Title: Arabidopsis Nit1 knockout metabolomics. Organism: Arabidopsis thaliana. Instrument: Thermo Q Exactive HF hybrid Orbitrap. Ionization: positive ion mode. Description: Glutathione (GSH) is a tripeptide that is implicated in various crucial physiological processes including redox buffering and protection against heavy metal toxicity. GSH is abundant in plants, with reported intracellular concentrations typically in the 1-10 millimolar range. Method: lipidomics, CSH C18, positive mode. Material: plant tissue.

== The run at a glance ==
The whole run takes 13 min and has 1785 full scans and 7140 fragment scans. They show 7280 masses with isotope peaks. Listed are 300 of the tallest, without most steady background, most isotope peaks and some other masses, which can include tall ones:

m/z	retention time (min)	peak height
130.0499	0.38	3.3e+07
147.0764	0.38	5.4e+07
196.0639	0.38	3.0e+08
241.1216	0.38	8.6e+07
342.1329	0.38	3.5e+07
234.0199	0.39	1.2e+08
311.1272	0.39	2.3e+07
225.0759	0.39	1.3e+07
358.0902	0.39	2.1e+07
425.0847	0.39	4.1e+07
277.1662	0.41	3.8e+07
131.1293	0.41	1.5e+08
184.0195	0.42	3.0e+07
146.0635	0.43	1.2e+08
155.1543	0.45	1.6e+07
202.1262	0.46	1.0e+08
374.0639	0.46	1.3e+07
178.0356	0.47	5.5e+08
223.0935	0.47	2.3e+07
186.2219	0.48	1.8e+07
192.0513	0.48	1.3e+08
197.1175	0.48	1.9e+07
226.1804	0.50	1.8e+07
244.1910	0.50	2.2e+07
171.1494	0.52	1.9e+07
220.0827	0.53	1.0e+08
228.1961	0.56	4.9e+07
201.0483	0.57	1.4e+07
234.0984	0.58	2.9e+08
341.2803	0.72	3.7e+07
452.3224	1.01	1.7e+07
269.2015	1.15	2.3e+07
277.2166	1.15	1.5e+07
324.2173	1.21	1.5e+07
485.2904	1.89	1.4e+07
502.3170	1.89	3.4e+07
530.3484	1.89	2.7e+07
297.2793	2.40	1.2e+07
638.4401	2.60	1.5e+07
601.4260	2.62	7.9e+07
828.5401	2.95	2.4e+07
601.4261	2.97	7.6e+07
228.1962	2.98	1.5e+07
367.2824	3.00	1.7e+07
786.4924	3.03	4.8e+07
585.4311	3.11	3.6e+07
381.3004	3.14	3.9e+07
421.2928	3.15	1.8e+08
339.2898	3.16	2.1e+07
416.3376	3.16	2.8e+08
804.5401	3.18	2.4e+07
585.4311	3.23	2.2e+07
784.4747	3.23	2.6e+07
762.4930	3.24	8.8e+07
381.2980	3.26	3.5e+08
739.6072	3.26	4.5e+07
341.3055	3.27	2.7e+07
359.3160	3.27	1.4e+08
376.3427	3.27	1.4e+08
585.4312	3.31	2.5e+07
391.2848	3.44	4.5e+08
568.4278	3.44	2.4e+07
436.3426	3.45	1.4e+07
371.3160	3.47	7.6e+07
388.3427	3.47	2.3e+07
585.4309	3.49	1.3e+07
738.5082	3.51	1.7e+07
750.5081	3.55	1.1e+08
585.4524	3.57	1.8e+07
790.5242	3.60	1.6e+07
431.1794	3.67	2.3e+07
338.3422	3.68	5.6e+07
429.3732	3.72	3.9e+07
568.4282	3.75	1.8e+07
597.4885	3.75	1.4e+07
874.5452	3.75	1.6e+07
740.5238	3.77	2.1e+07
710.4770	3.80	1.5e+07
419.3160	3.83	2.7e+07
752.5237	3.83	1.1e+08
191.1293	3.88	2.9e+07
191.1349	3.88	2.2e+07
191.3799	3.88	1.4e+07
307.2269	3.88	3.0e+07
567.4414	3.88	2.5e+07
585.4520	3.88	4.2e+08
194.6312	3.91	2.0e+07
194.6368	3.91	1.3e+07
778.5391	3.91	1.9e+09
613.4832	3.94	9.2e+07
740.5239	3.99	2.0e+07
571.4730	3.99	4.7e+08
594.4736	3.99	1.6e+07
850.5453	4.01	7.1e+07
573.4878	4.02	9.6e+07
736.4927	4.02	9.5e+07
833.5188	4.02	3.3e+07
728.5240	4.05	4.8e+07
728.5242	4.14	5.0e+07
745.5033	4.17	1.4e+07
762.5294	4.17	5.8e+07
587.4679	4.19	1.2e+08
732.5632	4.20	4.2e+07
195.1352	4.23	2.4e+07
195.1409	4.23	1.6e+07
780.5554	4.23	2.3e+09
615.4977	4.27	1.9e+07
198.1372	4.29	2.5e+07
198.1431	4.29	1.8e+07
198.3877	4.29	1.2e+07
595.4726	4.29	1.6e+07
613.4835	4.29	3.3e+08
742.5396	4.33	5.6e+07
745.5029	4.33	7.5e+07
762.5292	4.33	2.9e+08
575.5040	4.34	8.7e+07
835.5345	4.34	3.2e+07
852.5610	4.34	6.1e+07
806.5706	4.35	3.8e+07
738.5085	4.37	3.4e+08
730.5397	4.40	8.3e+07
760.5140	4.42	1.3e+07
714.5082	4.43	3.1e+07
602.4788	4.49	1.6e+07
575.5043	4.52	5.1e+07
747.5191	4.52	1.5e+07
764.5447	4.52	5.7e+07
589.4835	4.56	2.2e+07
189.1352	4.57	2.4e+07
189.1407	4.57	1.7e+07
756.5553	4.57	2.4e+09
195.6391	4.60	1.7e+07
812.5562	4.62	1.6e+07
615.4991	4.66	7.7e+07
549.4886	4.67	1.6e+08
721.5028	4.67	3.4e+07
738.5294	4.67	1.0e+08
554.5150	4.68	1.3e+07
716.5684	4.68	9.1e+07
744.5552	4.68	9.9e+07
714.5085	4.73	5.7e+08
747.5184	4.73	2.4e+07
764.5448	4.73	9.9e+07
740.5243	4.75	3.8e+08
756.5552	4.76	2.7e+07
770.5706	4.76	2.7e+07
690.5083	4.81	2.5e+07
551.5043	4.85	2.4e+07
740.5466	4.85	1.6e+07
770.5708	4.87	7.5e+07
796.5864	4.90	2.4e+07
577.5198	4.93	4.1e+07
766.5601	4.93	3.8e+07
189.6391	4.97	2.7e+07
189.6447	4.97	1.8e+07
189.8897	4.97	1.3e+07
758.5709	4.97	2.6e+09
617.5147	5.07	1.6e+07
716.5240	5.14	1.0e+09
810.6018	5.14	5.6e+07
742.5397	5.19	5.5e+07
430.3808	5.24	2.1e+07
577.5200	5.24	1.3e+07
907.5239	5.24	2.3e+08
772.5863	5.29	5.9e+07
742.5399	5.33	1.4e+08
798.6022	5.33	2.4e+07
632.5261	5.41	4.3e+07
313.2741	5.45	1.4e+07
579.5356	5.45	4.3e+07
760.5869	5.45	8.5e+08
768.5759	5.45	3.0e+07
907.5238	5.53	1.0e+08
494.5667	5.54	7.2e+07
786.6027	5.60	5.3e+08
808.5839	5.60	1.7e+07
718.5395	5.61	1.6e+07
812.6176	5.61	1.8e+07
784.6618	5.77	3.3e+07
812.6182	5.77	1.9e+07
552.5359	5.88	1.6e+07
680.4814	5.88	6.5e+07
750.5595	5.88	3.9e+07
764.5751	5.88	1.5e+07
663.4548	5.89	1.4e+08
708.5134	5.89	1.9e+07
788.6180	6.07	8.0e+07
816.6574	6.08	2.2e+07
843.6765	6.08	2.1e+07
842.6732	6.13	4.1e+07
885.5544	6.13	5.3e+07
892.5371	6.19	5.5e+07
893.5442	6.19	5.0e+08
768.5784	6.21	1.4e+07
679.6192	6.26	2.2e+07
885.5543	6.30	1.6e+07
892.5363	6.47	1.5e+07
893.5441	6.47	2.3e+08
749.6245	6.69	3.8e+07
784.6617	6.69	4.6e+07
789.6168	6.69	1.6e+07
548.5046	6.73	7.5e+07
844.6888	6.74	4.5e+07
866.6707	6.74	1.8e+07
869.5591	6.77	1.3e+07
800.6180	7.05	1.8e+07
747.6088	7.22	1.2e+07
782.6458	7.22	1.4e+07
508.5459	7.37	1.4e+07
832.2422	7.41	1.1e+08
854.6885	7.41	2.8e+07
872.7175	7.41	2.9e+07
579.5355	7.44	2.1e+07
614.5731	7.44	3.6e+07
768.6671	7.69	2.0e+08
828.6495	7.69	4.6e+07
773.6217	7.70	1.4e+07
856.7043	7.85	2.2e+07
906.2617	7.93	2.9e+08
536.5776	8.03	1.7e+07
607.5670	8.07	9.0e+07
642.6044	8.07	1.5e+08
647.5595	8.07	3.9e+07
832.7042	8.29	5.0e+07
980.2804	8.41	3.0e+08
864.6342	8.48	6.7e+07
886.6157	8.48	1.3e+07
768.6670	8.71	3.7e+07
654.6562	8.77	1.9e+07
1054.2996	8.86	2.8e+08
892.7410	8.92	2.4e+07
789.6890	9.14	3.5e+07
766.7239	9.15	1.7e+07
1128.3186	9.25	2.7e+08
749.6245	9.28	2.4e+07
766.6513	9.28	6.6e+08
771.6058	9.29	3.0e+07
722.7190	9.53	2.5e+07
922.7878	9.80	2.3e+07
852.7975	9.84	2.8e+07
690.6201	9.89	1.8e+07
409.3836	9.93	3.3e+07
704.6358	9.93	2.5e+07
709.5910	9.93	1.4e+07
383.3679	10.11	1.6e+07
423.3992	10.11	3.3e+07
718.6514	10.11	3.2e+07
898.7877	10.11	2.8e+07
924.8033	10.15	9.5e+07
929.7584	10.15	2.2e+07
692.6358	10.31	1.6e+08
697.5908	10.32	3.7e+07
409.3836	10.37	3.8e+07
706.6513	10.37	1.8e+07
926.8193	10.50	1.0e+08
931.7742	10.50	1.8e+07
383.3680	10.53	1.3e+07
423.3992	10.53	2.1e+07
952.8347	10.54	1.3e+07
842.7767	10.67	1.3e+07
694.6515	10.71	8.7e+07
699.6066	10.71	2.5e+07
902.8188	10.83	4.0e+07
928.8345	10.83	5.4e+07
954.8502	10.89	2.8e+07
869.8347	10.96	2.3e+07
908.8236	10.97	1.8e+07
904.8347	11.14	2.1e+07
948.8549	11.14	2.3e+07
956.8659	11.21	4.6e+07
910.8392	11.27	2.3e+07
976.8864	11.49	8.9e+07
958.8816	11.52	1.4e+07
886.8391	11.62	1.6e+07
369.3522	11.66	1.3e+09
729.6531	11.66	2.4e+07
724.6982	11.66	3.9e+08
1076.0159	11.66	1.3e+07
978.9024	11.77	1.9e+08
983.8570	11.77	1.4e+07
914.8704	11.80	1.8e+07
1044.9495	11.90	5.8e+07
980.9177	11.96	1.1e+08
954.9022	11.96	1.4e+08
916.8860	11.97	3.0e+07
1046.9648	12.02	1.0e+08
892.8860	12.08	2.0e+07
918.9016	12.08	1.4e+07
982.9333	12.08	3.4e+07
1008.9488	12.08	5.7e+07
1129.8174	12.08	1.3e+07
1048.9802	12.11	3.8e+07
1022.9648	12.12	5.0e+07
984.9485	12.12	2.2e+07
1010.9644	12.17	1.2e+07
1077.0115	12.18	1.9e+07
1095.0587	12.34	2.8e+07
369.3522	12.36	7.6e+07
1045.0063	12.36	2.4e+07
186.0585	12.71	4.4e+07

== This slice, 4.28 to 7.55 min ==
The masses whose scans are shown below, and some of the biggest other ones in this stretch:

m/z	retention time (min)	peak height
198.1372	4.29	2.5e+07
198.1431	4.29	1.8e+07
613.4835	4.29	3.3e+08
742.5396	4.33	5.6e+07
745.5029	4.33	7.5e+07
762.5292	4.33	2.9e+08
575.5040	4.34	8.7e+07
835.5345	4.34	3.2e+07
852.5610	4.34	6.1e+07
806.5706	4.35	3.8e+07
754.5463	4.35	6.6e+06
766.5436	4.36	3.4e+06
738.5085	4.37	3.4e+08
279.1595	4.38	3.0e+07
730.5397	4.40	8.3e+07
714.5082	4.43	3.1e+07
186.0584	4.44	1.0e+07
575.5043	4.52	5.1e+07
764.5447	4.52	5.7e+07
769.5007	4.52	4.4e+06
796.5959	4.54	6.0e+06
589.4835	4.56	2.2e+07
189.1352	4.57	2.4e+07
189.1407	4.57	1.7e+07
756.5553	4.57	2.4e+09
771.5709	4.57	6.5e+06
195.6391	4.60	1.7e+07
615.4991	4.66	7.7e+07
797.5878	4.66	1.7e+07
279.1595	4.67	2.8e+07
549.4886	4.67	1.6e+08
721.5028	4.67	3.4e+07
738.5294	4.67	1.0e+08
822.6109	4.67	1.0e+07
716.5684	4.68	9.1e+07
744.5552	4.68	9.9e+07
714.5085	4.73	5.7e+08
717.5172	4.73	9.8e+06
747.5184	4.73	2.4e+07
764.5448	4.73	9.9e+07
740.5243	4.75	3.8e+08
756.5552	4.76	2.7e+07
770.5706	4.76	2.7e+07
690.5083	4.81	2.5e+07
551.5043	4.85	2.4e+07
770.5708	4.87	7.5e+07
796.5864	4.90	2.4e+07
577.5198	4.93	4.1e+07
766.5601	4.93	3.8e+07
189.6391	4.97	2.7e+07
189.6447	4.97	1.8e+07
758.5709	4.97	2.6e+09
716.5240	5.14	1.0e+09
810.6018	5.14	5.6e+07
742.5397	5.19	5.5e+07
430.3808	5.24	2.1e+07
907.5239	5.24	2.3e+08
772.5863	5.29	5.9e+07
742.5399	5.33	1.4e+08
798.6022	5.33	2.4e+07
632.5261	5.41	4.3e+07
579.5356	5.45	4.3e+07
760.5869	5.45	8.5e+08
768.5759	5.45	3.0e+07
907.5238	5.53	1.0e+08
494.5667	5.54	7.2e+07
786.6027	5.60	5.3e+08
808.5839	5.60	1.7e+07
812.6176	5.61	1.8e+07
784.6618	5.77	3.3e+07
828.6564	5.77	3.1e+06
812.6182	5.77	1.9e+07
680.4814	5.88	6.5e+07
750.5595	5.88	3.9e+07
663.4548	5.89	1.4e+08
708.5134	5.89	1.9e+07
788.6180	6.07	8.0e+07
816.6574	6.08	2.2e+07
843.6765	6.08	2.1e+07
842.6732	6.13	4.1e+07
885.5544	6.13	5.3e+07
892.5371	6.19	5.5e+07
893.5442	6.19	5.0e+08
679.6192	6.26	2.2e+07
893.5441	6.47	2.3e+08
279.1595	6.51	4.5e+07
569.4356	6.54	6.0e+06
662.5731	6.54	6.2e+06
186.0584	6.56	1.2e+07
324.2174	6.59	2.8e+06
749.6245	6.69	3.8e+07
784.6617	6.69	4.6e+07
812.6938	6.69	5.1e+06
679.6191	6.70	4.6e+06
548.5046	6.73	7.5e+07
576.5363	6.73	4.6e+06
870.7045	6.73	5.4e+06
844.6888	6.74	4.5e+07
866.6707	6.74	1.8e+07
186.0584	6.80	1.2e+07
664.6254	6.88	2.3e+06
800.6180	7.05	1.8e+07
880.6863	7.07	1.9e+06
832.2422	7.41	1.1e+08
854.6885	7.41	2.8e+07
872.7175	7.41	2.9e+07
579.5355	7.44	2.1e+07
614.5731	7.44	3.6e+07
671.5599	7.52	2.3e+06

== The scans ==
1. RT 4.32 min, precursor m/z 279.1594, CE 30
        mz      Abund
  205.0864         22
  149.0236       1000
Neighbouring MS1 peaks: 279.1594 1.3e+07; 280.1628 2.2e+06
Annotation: [M+H]+ of C16H22O4; a weak lead is Dibutyl phthalate, CCCCOC(=O)c1ccccc1C(=O)OCCCC or something close to it. Class: Benzene and substituted derivatives.
Ranked candidates for C16H22O4 [M+H]+:
Dibutyl phthalate, CCCCOC(=O)c1ccccc1C(=O)OCCCC 0.44
Diisobutyl phthalate, CC(C)COC(=O)c1ccccc1C(=O)OCC(C)C 0.06
Octyl hydrogen phthalate, CCCCCCCCOC(=O)c1ccccc1C(=O)O 0.05
something else 0.45
Fragment ions:
149.0236 C8H5O3+

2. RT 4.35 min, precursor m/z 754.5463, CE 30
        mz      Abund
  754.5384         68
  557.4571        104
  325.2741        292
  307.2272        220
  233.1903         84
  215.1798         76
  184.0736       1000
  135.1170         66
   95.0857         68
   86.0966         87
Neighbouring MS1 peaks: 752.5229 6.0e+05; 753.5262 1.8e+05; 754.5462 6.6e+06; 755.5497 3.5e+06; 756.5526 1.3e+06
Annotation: Fragments are those of a monogalactosyldiacylglycerol. Mass fits MGDG 16:3_17:1, C42H72O10, as [M+NH4]+.
Fragment ions:
95.0857 C7H11+
135.1170 C10H15+
215.1798 C16H23+
233.1903 C16H25O+
307.2272 C19H31O3+
325.2741 C20H37O3+
557.4571 C36H61O4+

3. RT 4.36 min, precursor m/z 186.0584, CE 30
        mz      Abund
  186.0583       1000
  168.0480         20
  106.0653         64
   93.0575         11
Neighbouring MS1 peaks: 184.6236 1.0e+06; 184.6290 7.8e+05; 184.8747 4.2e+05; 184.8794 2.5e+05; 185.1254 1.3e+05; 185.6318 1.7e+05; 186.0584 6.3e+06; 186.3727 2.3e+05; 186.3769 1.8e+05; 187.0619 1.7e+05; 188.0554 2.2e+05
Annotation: Ion formula probably C8H12NO2S+. The call may need more than this one scan.
Fragment ions:
93.0575 C6H7N+•
106.0653 C7H8N+ (CH4O2S lost)
168.0480 C8H10NOS+ (H2O lost)
186.0583 C8H12NO2S+ (precursor)

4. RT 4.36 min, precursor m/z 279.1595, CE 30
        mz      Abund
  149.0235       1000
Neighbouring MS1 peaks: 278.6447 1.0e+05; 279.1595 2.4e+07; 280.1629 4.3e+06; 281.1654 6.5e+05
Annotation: [M+H]+ of C16H22O4; a weak lead is Dibutyl phthalate, CCCCOC(=O)c1ccccc1C(=O)OCCCC or something close to it. Class: Benzene and substituted derivatives.
Ranked candidates for C16H22O4 [M+H]+:
Dibutyl phthalate, CCCCOC(=O)c1ccccc1C(=O)OCCCC 0.44
Diisobutyl phthalate, CC(C)COC(=O)c1ccccc1C(=O)OCC(C)C 0.07
Octyl hydrogen phthalate, CCCCCCCCOC(=O)c1ccccc1C(=O)O 0.05
MEHP, CCCCC(CC)COC(=O)c1ccccc1C(=O)O 0.04
something else 0.40
Fragment ions:
149.0235 C8H5O3+

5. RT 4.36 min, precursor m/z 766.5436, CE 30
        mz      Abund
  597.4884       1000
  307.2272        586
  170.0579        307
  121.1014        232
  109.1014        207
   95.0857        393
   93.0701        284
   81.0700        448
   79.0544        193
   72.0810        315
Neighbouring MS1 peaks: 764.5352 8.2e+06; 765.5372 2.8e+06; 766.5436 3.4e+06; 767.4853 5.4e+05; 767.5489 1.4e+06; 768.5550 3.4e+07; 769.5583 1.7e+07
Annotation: By mass alone: 109.1014 C8H13+, 95.0857 C7H11+, 93.0701 C7H9+, 81.0700 C6H9+, 79.0544 C6H7+, 72.0810 C4H10N+. No confident formula. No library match.

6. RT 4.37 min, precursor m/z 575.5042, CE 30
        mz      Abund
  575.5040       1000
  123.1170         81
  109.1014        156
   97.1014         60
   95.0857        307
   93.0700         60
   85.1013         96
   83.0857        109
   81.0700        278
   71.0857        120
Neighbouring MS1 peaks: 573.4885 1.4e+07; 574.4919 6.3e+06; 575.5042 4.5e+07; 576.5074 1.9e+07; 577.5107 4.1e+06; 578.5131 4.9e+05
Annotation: Ion formula probably C37H67O4+. The call may need more than this one scan.
Fragment ions:
71.0857 C5H11+
81.0700 C6H9+
83.0857 C6H11+
85.1013 C6H13+
93.0700 C7H9+
95.0857 C7H11+
97.1014 C7H13+
109.1014 C8H13+
123.1170 C9H15+
575.5040 C37H67O4+ (precursor)

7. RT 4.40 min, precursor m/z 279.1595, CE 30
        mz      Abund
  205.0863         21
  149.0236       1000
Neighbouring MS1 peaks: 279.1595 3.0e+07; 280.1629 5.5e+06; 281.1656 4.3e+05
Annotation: [M+H]+ of C16H22O4; a weak lead is Dibutyl phthalate, CCCCOC(=O)c1ccccc1C(=O)OCCCC or something close to it. Class: Benzene and substituted derivatives.
Ranked candidates for C16H22O4 [M+H]+:
Dibutyl phthalate, CCCCOC(=O)c1ccccc1C(=O)OCCCC 0.44
Diisobutyl phthalate, CC(C)COC(=O)c1ccccc1C(=O)OCC(C)C 0.07
Octyl hydrogen phthalate, CCCCCCCCOC(=O)c1ccccc1C(=O)O 0.05
MEHP, CCCCC(CC)COC(=O)c1ccccc1C(=O)O 0.04
something else 0.40
Fragment ions:
149.0236 C8H5O3+

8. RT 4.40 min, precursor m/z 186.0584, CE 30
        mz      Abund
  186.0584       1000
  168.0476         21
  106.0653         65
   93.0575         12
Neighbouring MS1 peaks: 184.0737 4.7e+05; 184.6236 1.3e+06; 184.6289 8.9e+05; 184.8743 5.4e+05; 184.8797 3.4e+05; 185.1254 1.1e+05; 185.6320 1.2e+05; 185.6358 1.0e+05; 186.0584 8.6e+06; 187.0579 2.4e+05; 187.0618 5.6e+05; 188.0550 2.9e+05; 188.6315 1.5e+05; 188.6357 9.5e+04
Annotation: Ion formula probably C8H12NO2S+. The call may need more than this one scan.
Fragment ions:
93.0575 C6H7N+•
106.0653 C7H8N+ (CH4O2S lost)
168.0476 C8H10NOS+ (H2O lost)
186.0584 C8H12NO2S+ (precursor)

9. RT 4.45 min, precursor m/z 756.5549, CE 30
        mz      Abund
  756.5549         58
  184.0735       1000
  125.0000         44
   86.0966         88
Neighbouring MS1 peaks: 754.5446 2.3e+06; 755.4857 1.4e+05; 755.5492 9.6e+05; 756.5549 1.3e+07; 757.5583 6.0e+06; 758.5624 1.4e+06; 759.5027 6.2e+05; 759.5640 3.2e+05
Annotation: Ion C42H79NO8P+, likely [M+H]+ of C42H78NO8P; structure open. Class: Glycerophospholipids.
Fragment ions:
86.0966 C5H12N+
125.0000 C2H6O4P+
184.0735 C5H15NO4P+
756.5549 C42H79NO8P+ (precursor)

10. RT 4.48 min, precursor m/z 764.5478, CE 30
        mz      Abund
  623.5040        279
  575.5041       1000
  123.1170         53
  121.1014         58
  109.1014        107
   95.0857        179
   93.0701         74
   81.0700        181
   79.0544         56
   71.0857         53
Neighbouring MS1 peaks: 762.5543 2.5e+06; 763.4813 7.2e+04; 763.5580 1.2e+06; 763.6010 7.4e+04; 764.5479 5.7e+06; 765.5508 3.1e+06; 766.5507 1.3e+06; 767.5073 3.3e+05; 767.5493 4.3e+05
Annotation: Ion formula probably C40H79NO10P+. Class: Glycerophospholipids.
Fragment ions:
71.0857 C5H11+
79.0544 C6H7+
81.0700 C6H9+
93.0701 C7H9+
95.0857 C7H11+
109.1014 C8H13+
123.1170 C9H15+
575.5041 C37H67O4+
623.5040 C37H70NO4P+•

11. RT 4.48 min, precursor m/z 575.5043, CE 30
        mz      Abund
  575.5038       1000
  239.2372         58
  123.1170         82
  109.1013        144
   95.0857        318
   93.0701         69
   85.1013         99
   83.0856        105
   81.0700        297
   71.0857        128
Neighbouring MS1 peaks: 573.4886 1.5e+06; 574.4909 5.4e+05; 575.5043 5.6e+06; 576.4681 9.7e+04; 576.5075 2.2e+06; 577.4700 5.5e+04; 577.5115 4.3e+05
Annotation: Appears at about the same time as scan 10, whose fragments include this mass, so it may be a piece broken off in the ion source. Going by this scan only: Ion formula probably C37H67O4+. The call may need more than this one scan.
Fragment ions:
71.0857 C5H11+
81.0700 C6H9+
83.0856 C6H11+
85.1013 C6H13+
93.0701 C7H9+
95.0857 C7H11+
109.1013 C8H13+
123.1170 C9H15+
239.2372 C16H31O+
575.5038 C37H67O4+ (precursor)

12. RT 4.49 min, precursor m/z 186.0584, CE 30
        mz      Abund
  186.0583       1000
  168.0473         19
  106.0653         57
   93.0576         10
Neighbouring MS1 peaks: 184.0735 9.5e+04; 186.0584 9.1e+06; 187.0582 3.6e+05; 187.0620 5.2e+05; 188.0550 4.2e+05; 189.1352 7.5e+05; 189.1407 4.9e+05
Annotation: Ion formula probably C8H12NO2S+. The call may need more than this one scan.
Fragment ions:
93.0576 C6H7N+•
106.0653 C7H8N+ (CH4O2S lost)
168.0473 C8H10NOS+ (H2O lost)
186.0583 C8H12NO2S+ (precursor)

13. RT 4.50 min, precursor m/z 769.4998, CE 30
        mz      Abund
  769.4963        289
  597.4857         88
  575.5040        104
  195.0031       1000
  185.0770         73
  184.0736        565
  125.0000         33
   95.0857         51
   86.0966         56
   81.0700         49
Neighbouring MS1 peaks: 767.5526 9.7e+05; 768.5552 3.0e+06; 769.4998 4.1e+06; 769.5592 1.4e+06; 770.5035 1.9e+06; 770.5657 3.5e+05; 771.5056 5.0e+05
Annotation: Comes out with scan 10, and together they fit one molecule, C40H75O10P, as [M+NH4]+ there and [M+Na]+ here. Without that clue: By mass alone: 95.0857 C7H11+, 86.0966 C5H12N+. No confident formula. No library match.

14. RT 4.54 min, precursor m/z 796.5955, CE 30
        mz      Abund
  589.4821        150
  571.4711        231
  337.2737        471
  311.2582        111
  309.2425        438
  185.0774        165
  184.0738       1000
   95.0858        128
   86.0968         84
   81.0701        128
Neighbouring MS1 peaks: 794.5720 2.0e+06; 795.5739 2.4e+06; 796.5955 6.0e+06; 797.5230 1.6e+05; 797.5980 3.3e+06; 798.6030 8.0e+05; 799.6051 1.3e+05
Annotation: By mass alone: 95.0858 C7H11+, 86.0968 C5H12N+, 81.0701 C6H9+. No confident formula. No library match.

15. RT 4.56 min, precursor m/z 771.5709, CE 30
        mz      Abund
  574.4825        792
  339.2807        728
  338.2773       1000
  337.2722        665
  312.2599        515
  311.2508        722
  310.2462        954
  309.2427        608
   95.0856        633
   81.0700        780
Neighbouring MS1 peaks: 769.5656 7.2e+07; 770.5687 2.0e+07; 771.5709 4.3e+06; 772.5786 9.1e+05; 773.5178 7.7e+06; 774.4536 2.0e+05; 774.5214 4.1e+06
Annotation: Ion formula probably C43H81NO8P+. The selected precursor is its M+1 isotope peak.

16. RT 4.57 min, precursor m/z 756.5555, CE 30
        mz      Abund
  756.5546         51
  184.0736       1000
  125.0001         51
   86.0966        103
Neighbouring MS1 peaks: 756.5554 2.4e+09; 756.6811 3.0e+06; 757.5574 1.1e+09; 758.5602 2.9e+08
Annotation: Ion C42H79NO8P+, likely [M+H]+ of C42H78NO8P; structure open. Class: Glycerophospholipids.
Fragment ions:
86.0966 C5H12N+
125.0001 C2H6O4P+
184.0736 C5H15NO4P+
756.5546 C42H79NO8P+ (precursor)

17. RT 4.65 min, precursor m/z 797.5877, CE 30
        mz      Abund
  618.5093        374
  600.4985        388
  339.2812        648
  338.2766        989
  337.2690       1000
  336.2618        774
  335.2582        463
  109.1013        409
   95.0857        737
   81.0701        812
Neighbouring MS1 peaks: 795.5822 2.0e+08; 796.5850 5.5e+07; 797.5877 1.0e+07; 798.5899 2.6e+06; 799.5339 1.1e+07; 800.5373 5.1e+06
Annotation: Ion formula probably C45H83NO8P+. The selected precursor is its M+1 isotope peak.

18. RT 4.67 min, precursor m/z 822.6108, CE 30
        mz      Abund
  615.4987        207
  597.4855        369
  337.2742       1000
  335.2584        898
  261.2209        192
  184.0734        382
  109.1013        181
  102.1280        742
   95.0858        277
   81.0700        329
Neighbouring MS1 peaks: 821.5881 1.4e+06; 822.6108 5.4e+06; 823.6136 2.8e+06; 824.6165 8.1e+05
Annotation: By mass alone: 109.1013 C8H13+, 102.1280 C6H16N+, 95.0858 C7H11+, 81.0700 C6H9+. No confident formula. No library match.

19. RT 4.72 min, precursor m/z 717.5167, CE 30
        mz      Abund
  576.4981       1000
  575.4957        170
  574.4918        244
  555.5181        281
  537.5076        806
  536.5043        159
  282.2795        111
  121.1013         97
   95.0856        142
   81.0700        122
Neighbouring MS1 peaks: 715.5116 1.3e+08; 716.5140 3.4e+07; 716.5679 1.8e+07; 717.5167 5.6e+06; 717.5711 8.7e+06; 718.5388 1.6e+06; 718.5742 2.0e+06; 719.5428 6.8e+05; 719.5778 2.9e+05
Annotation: Losses from the precursor: C2H8NO4P to 576.4981. By mass alone: 95.0856 C7H11+, 81.0700 C6H9+. No confident formula. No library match. The spectrum may be mixed.

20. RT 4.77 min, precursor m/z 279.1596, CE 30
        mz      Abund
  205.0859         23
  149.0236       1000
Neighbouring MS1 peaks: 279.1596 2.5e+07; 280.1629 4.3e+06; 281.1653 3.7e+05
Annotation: [M+H]+ of C16H22O4; a weak lead is Dibutyl phthalate, CCCCOC(=O)c1ccccc1C(=O)OCCCC or something close to it. Class: Benzene and substituted derivatives. This scan alone may not settle the call.
Ranked candidates for C16H22O4 [M+H]+:
Dibutyl phthalate, CCCCOC(=O)c1ccccc1C(=O)OCCCC 0.43
Diisobutyl phthalate, CC(C)COC(=O)c1ccccc1C(=O)OCC(C)C 0.06
Octyl hydrogen phthalate, CCCCCCCCOC(=O)c1ccccc1C(=O)O 0.05
something else 0.46
Fragment ions:
149.0236 C8H5O3+

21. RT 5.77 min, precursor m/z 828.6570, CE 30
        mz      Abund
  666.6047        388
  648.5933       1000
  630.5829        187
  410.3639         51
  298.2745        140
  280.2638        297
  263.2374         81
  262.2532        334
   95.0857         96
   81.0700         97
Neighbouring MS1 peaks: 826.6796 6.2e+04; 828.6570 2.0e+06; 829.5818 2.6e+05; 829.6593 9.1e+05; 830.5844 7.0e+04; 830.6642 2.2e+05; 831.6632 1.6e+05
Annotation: Ion C47H90NO10+, likely [M+H]+ of C47H89NO10; structure open. Class: Sphingolipids.
Fragment ions:
81.0700 C6H9+
95.0857 C7H11+
262.2532 C18H32N+
263.2374 C18H31O+
280.2638 C18H34NO+
298.2745 C18H36NO2+
410.3639 C25H48NO3+
630.5829 C41H76NO3+
648.5933 C41H78NO4+
666.6047 C41H80NO5+

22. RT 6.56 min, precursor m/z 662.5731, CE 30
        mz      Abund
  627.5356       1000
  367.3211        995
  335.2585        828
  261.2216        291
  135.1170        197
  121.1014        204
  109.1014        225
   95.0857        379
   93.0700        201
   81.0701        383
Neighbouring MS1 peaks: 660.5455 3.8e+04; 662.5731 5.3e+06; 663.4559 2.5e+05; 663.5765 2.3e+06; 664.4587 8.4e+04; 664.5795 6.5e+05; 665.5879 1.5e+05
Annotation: [M+NH4]+ of DG 18:3_20:1, C41H72O5 (rule-based lipid annotation).
Fragment ions:
81.0701 C6H9+
93.0700 C7H9+
95.0857 C7H11+
109.1014 C8H13+
135.1170 C10H15+
261.2216 C18H29O+
335.2585 C21H35O3+
367.3211 C23H43O3+
627.5356 C41H71O4+ (H2O + NH3 lost)

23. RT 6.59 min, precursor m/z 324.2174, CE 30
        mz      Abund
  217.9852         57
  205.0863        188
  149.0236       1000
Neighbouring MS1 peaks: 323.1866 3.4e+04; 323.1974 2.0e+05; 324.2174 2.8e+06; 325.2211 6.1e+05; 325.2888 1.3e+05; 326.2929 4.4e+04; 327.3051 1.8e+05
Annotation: Ion formula probably C18H30NO4+. Class: Benzene and substituted derivatives.
Ranked candidates for C18H26O4 [M+NH4]+:
CCC(C)COC(=O)c1ccccc1C(=O)OCC(C)CC 0.04
Diisopentyl phthalate, CC(C)CCOC(=O)c1ccccc1C(=O)OCCC(C)C 0.03
Dipentyl phthalate, CCCCCOC(=O)c1ccccc1C(=O)OCCCCC 0.03
something else 0.90
Fragment ions:
149.0236 C8H5O3+

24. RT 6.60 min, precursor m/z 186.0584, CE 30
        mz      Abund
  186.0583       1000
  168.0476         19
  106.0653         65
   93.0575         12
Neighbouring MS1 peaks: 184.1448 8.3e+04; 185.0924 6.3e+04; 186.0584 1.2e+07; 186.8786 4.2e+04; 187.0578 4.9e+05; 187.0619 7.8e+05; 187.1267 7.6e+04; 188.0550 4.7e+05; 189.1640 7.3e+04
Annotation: Ion formula probably C8H12NO2S+. The call may need more than this one scan.
Fragment ions:
93.0575 C6H7N+•
106.0653 C7H8N+ (CH4O2S lost)
168.0476 C8H10NOS+ (H2O lost)
186.0583 C8H12NO2S+ (precursor)

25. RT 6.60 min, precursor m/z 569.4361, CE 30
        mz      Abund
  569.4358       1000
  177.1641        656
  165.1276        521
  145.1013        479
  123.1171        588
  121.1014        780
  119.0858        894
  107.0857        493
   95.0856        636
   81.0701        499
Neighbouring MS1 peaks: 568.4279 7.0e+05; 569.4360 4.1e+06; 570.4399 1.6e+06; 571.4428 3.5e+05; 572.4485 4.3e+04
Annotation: [M+H]+ of C40H56O2; a weak lead is Zeaxanthin, CC(C=CC=C(C)C=CC1=C(C)CC(O)CC1(C)C)=CC=CC=C(C)C=CC=C(C)C=CC1=C(C)CC(O)CC1(C)C or something close to it. Class: Prenol lipids.
Ranked candidates for C40H56O2 [M+H]+:
Zeaxanthin, CC(C=CC=C(C)C=CC1=C(C)CC(O)CC1(C)C)=CC=CC=C(C)C=CC=C(C)C=CC1=C(C)CC(O)CC1(C)C 0.30
something else 0.70
Fragment ions:
81.0701 C6H9+
95.0856 C7H11+
107.0857 C8H11+
119.0858 C9H11+
123.1171 C9H15+
145.1013 C11H13+
165.1276 C11H17O+
177.1641 C13H21+
569.4358 C40H57O2+ (precursor)

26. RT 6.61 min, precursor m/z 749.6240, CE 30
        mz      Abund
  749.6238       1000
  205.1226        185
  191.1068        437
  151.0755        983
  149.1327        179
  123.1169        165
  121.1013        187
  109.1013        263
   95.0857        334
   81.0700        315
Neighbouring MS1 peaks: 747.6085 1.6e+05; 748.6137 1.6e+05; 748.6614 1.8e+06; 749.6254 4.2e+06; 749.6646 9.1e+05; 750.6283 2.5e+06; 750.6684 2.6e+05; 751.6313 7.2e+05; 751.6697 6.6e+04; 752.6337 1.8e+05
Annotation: Ion formula probably C53H81O2+. Class: Prenol lipids.
Ranked candidates for C53H80O2 [M+H]+:
Plastoquinone, CC(C)=CCCC(C)=CCCC(C)=CCCC(C)=CCCC(C)=CCCC(C)=CCCC(C)=CCCC(C)=CCCC(C)=CCC1=CC(=O)C(C)=C(C)C1=O 0.23
CC(C)=CCCC(C)=CCCC(C)=CCCC(C)=CCCC(C)=CCCC=C(C)CCC(C)=CCCC(C)=CCCC(C)=CCC1=CC(=O)C(C)=C(C)C1=O 0.04
something else 0.73
Fragment ions:
81.0700 C6H9+
95.0857 C7H11+
109.1013 C8H13+
123.1169 C9H15+
149.1327 C11H17+
151.0755 C9H11O2+
191.1068 C12H15O2+
205.1226 C13H17O2+
749.6238 C53H81O2+ (precursor)

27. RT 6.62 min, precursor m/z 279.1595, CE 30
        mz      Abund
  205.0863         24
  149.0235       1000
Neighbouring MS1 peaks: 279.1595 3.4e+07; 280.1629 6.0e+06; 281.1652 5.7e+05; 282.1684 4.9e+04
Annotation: [M+H]+ of C16H22O4; a weak lead is Dibutyl phthalate, CCCCOC(=O)c1ccccc1C(=O)OCCCC or something close to it. Class: Benzene and substituted derivatives.
Ranked candidates for C16H22O4 [M+H]+:
Dibutyl phthalate, CCCCOC(=O)c1ccccc1C(=O)OCCCC 0.44
Diisobutyl phthalate, CC(C)COC(=O)c1ccccc1C(=O)OCC(C)C 0.07
Octyl hydrogen phthalate, CCCCCCCCOC(=O)c1ccccc1C(=O)O 0.05
MEHP, CCCCC(CC)COC(=O)c1ccccc1C(=O)O 0.04
something else 0.40
Fragment ions:
149.0235 C8H5O3+

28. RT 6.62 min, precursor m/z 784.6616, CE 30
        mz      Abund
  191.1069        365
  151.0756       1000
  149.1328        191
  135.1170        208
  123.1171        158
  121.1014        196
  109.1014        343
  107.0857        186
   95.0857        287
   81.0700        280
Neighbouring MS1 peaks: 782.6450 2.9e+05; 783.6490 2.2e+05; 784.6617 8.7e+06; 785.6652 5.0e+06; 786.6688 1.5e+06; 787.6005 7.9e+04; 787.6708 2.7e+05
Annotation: Ion formula probably C53H86NO3+.
Fragment ions:
81.0700 C6H9+
95.0857 C7H11+
107.0857 C8H11+
109.1014 C8H13+
123.1171 C9H15+
135.1170 C10H15+
149.1328 C11H17+
151.0756 C9H11O2+
191.1069 C12H15O2+

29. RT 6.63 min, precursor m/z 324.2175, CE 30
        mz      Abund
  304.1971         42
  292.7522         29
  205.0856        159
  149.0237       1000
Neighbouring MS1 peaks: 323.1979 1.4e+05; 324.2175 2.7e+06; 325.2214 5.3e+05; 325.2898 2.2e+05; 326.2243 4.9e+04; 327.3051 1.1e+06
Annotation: Likely Dipentyl phthalate, CCCCCOC(=O)c1ccccc1C(=O)OCCCCC or a close isomer (C18H26O4, [M+NH4]+). Class: Benzene and substituted derivatives.
Fragment ions:
149.0237 C8H5O3+

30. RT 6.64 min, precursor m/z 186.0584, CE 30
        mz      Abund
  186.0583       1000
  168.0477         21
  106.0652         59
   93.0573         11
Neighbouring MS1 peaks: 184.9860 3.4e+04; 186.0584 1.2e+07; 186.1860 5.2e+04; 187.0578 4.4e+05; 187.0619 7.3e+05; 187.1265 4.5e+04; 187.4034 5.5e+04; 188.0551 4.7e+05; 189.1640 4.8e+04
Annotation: Ion formula probably C8H12NO2S+. The call may need more than this one scan.
Fragment ions:
93.0573 C6H7N+•
106.0652 C7H8N+ (CH4O2S lost)
168.0477 C8H10NOS+ (H2O lost)
186.0583 C8H12NO2S+ (precursor)

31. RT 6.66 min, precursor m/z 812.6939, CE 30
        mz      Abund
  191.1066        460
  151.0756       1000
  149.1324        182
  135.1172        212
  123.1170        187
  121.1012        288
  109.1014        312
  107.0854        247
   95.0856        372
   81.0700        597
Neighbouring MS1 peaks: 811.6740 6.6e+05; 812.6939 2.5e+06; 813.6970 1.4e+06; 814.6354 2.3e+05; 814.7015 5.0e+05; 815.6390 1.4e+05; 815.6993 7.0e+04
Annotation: By mass alone: 151.0756 C9H11O2+, 149.1324 C11H17+, 135.1172 C10H15+, 123.1170 C9H15+, 109.1014 C8H13+, 107.0854 C8H11+, 95.0856 C7H11+, 81.0700 C6H9+. No confident formula. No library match.

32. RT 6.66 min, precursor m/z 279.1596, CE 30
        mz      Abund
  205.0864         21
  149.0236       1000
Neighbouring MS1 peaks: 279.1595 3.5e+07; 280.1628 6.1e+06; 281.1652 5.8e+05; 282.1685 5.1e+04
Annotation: [M+H]+ of C16H22O4; a weak lead is Dibutyl phthalate, CCCCOC(=O)c1ccccc1C(=O)OCCCC or something close to it. Class: Benzene and substituted derivatives.
Ranked candidates for C16H22O4 [M+H]+:
Dibutyl phthalate, CCCCOC(=O)c1ccccc1C(=O)OCCCC 0.44
Diisobutyl phthalate, CC(C)COC(=O)c1ccccc1C(=O)OCC(C)C 0.07
Octyl hydrogen phthalate, CCCCCCCCOC(=O)c1ccccc1C(=O)O 0.05
MEHP, CCCCC(CC)COC(=O)c1ccccc1C(=O)O 0.04
something else 0.40
Fragment ions:
149.0236 C8H5O3+

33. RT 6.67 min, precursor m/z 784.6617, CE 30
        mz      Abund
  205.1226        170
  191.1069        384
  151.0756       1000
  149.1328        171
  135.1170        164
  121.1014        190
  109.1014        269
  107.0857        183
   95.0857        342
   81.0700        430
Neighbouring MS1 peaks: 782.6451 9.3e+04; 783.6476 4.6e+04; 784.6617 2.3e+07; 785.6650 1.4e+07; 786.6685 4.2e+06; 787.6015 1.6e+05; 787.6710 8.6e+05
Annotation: Ion formula probably C53H86NO3+.
Fragment ions:
81.0700 C6H9+
95.0857 C7H11+
107.0857 C8H11+
109.1014 C8H13+
135.1170 C10H15+
149.1328 C11H17+
151.0756 C9H11O2+
191.1069 C12H15O2+
205.1226 C13H17O2+

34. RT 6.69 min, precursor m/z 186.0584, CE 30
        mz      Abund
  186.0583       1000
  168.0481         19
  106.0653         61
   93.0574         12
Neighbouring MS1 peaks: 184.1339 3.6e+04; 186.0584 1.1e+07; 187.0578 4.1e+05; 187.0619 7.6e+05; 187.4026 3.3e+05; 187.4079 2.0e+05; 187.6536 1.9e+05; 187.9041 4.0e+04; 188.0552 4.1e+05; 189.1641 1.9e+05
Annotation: Ion formula probably C8H12NO2S+. The call may need more than this one scan.
Fragment ions:
93.0574 C6H7N+•
106.0653 C7H8N+ (CH4O2S lost)
168.0481 C8H10NOS+ (H2O lost)
186.0583 C8H12NO2S+ (precursor)

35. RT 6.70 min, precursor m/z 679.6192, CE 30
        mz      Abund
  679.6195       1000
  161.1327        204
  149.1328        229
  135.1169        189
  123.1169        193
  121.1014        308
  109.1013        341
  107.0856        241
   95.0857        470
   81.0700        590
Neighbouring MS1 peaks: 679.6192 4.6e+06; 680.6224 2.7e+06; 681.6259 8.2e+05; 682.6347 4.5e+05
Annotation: Candidate ion formulas, none certain: C50H79+, score 0.81. The first would be C50H78 as [M+H]+. If C50H79+: assigned ions: 161.1327 C12H17+, 149.1328 C11H17+, 135.1169 C10H15+, 123.1169 C9H15+, 109.1013 C8H13+, 107.0856 C8H11+, 95.0857 C7H11+, 81.0700 C6H9+. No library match.

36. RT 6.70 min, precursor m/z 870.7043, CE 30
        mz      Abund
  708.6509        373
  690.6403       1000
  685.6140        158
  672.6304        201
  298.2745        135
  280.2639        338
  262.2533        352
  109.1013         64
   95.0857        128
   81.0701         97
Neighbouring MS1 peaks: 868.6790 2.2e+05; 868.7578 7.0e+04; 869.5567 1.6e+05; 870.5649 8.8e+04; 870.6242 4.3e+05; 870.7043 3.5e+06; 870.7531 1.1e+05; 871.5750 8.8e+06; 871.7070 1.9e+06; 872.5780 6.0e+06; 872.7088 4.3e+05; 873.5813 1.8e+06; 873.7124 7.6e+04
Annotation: Tentatively the lipid HexCer 44:2;O4 (C50H95NO10, [M+H]+).
Fragment ions:
81.0701 C6H9+
95.0857 C7H11+
109.1013 C8H13+
262.2533 C18H32N+
280.2639 C18H34NO+
298.2745 C18H36NO2+
672.6304 C44H82NO3+
690.6403 C44H84NO4+
708.6509 C44H86NO5+

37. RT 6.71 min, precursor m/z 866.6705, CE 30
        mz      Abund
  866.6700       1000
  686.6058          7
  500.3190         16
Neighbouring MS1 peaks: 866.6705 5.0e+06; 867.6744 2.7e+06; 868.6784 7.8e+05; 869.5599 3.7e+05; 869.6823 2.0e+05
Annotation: Ion C48H93NNaO10+, likely [M+Na]+ of C48H93NO10; structure open. Class: Sphingolipids.
Fragment ions:
500.3190 C24H47NNaO8+
686.6058 C42H81NNaO4+
866.6700 C48H93NNaO10+ (precursor)

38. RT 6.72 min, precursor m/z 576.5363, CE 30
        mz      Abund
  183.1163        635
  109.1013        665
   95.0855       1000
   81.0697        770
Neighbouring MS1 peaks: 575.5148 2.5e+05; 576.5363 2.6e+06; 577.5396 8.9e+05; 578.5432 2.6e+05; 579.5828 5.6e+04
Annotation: Ion formula probably C37H70NO3+.
Ranked candidates for C37H66O3 [M+NH4]+:
Epomusenin A, CCCCCCCCCCCCC=CCCC1OC1CCCCCCCCCCCCCCC1=CC(C)OC1=O 0.11
CCCCCCCCCCCCCCC=CCCC1OC1CCCCCCCCCCCCC1=CC(C)OC1=O 0.04
something else 0.85
Fragment ions:
81.0697 C6H9+
95.0855 C7H11+
109.1013 C8H13+
183.1163 C14H15+

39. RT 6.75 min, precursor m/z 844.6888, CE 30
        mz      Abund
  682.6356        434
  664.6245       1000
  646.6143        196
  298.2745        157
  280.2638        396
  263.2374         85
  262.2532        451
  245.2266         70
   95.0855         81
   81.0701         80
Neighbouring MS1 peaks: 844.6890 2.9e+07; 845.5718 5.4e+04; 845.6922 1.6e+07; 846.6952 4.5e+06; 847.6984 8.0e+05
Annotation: Appears at about the same time as scan 37, and the two masses fit one molecule, C48H93NO10, as [M+Na]+ there and [M+H]+ here. Tentatively the lipid HexCer 42:1;O4 (C48H93NO10, [M+H]+).
Fragment ions:
81.0701 C6H9+
95.0855 C7H11+
245.2266 C18H29+
262.2532 C18H32N+
263.2374 C18H31O+
280.2638 C18H34NO+
298.2745 C18H36NO2+
646.6143 C42H80NO3+
664.6245 C42H82NO4+
682.6356 C42H84NO5+

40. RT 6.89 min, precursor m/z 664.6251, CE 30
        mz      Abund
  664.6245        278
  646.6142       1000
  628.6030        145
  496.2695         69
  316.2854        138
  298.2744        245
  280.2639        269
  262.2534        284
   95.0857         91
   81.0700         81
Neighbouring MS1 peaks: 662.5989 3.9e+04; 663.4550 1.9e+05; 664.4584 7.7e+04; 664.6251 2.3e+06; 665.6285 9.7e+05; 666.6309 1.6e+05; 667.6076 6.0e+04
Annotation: Ion C42H82NO4+, likely [M+H]+ of C42H81NO4; structure open. Class: Sphingolipids.
Fragment ions:
81.0700 C6H9+
95.0857 C7H11+
262.2534 C18H32N+
280.2639 C18H34NO+
298.2744 C18H36NO2+
316.2854 C18H38NO3+
628.6030 C42H78NO2+ (2 H2O lost)
646.6142 C42H80NO3+ (H2O lost)
664.6245 C42H82NO4+ (precursor)

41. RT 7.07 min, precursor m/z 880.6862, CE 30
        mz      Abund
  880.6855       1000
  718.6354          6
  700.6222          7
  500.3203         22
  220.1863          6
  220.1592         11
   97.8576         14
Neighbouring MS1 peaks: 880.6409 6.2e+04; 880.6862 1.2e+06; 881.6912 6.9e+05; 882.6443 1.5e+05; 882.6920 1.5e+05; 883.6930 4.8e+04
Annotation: Ion C49H95NNaO10+, likely [M+Na]+ of C49H95NO10; structure open.
Fragment ions:
500.3203 C24H47NNaO8+
700.6222 C43H83NNaO4+
880.6855 C49H95NNaO10+ (precursor)

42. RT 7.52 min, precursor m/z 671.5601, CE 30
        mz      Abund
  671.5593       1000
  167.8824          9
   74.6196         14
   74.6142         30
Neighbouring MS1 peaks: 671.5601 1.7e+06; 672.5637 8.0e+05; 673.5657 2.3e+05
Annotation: The ion is C41H76NaO5+. Another ion of the same compound would help confirm this.

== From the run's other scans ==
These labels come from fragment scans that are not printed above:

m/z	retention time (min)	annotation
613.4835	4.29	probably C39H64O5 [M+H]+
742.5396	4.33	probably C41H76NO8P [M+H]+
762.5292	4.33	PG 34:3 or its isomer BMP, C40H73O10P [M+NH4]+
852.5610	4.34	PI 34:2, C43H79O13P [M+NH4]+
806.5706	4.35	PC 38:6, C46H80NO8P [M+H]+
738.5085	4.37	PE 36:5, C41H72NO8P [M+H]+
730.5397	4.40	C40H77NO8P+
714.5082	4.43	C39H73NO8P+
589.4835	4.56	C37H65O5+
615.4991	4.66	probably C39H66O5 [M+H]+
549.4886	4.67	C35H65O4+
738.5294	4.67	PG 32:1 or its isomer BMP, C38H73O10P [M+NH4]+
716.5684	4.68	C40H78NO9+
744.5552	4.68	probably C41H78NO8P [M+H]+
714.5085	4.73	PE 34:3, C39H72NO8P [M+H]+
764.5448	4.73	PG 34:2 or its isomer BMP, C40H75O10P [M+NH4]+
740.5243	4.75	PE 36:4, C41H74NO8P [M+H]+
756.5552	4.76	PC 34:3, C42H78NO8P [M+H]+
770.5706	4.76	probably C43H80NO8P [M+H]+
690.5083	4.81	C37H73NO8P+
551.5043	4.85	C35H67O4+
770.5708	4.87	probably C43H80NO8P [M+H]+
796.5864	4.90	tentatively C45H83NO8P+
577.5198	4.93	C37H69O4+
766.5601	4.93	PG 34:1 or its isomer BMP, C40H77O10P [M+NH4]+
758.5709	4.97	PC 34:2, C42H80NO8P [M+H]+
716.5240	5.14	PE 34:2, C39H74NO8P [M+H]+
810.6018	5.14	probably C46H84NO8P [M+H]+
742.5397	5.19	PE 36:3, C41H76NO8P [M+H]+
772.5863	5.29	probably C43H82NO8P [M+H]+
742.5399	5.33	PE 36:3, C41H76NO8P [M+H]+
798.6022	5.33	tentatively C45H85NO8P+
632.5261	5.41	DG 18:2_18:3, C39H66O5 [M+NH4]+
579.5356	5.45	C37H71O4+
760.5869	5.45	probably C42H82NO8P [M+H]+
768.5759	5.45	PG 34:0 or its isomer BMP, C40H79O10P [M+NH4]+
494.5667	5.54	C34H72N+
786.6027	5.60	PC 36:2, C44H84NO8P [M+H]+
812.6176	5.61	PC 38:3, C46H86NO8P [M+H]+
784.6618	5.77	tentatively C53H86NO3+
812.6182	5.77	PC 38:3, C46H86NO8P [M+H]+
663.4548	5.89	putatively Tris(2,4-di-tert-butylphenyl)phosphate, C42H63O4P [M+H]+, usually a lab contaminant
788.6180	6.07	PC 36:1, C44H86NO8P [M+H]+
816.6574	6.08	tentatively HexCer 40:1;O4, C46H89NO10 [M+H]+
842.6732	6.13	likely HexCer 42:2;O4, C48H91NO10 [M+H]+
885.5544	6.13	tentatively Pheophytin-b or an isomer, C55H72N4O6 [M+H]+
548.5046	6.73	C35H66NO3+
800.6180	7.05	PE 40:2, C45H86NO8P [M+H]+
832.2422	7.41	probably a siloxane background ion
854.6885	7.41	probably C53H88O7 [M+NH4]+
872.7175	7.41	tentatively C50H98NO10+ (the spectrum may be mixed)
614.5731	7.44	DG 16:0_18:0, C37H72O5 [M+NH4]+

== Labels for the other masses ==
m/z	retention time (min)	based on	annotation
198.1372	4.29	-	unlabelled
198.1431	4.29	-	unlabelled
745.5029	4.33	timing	probably [M+H]+ of the molecule that gives 762.5292 (PG 34:3 or its isomer BMP)
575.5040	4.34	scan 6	tentatively C37H67O4+
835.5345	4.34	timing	probably [M+H]+ of the molecule that gives 852.5610 (PI 34:2)
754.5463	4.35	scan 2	MGDG 16:3_17:1, C42H72O10 [M+NH4]+
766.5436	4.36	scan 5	unlabelled
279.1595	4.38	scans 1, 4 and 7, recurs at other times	tentatively Dibutyl phthalate or an isomer, C16H22O4 [M+H]+, usually a lab contaminant (perhaps background, or a peak's tail)
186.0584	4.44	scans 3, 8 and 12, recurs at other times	tentatively C8H12NO2S+ (perhaps background, or a peak's tail)
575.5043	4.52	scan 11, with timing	C37H67O4+, probably an in-source fragment of the molecule that gives 764.5447 (tentatively C40H79NO10P+)
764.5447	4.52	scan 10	tentatively C40H79NO10P+
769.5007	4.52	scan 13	unlabelled
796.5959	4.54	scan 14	unlabelled
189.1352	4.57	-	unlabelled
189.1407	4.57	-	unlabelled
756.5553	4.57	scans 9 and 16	probably C42H78NO8P [M+H]+
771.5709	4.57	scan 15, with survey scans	probably an isotope peak of 768.5624
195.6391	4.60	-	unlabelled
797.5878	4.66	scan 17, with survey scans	probably an isotope peak of 794.5789
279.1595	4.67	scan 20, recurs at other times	tentatively Dibutyl phthalate or an isomer, C16H22O4 [M+H]+, usually a lab contaminant (perhaps background, or a peak's tail)
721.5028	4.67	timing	probably [M+H]+ of the molecule that gives 738.5294 (PG 32:1 or its isomer BMP)
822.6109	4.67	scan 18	unlabelled
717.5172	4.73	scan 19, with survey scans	probably an isotope peak of 714.5085
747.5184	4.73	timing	probably [M+H]+ of the molecule that gives 764.5448 (PG 34:2 or its isomer BMP)
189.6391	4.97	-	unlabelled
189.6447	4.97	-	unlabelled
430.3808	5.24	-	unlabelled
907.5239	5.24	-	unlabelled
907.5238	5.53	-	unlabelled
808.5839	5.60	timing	probably [M+Na]+ of the molecule that gives 786.6027 (PC 36:2)
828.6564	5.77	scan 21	probably C47H89NO10 [M+H]+
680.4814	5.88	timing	probably [M+NH4]+ of the molecule that gives 663.4548 (putatively Tris(2,4-di-tert-butylphenyl)phosphate), usually a lab contaminant
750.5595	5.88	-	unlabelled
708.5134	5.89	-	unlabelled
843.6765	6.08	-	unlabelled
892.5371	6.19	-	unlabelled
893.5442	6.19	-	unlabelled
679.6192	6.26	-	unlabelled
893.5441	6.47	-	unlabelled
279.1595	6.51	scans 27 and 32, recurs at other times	tentatively Dibutyl phthalate or an isomer, C16H22O4 [M+H]+, usually a lab contaminant (perhaps background, or a peak's tail)
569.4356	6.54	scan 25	tentatively Zeaxanthin or an isomer, C40H56O2 [M+H]+
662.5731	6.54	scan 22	DG 18:3_20:1, C41H72O5 [M+NH4]+
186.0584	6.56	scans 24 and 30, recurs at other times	tentatively C8H12NO2S+ (perhaps background, or a peak's tail)
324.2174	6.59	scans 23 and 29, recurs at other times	likely Dipentyl phthalate or an isomer, C18H26O4 [M+NH4]+, usually a lab contaminant (perhaps background, or a peak's tail)
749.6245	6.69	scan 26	tentatively C53H81O2+
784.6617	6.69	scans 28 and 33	tentatively C53H86NO3+
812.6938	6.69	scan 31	unlabelled
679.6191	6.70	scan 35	unlabelled
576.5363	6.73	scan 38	tentatively C37H70NO3+
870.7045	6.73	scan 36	tentatively HexCer 44:2;O4, C50H95NO10 [M+H]+
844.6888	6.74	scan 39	tentatively HexCer 42:1;O4, C48H93NO10 [M+H]+
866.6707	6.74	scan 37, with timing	probably [M+Na]+ of the molecule that gives 844.6888 (tentatively HexCer 42:1;O4)
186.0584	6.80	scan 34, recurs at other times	tentatively C8H12NO2S+ (perhaps background, or a peak's tail)
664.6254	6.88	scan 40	probably C42H81NO4 [M+H]+
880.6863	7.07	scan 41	probably C49H95NO10 [M+Na]+
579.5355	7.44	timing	probably [M+H-H2O]+ of the molecule that gives 614.5731 (DG 16:0_18:0)
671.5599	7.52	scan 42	probably C41H76NaO5+

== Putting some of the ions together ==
- At 4.33 min, 2 masses probably come from one molecule, PG 34:3 or its isomer BMP (C40H73O10P): 762.5292 [M+NH4]+ and 745.5029 [M+H]+.
- At 4.34 min, 2 masses probably come from one molecule, PI 34:2 (C43H79O13P): 852.5610 [M+NH4]+ and 835.5345 [M+H]+.
- At 4.67 min, 2 masses probably come from one molecule, PG 32:1 or its isomer BMP (C38H73O10P): 738.5294 [M+NH4]+ and 721.5028 [M+H]+.
- At 4.73 min, 2 masses probably come from one molecule, PG 34:2 or its isomer BMP (C40H75O10P): 764.5448 [M+NH4]+ and 747.5184 [M+H]+.
- At 5.60 min, 2 masses probably come from one molecule, PC 36:2 (C44H84NO8P): 786.6027 [M+H]+ and 808.5839 [M+Na]+.
- At 5.89 min, 2 masses probably come from one molecule, putatively Tris(2,4-di-tert-butylphenyl)phosphate (C42H63O4P), usually a lab contaminant: 663.4548 [M+H]+ and 680.4814 [M+NH4]+.
- At 6.74 min, 2 masses probably come from one molecule, tentatively HexCer 42:1;O4 (C48H93NO10): 844.6888 [M+H]+ and 866.6707 [M+Na]+.
- At 7.44 min, 2 masses probably come from one molecule, DG 16:0_18:0 (C37H72O5): 614.5731 [M+NH4]+ and 579.5355 [M+H-H2O]+.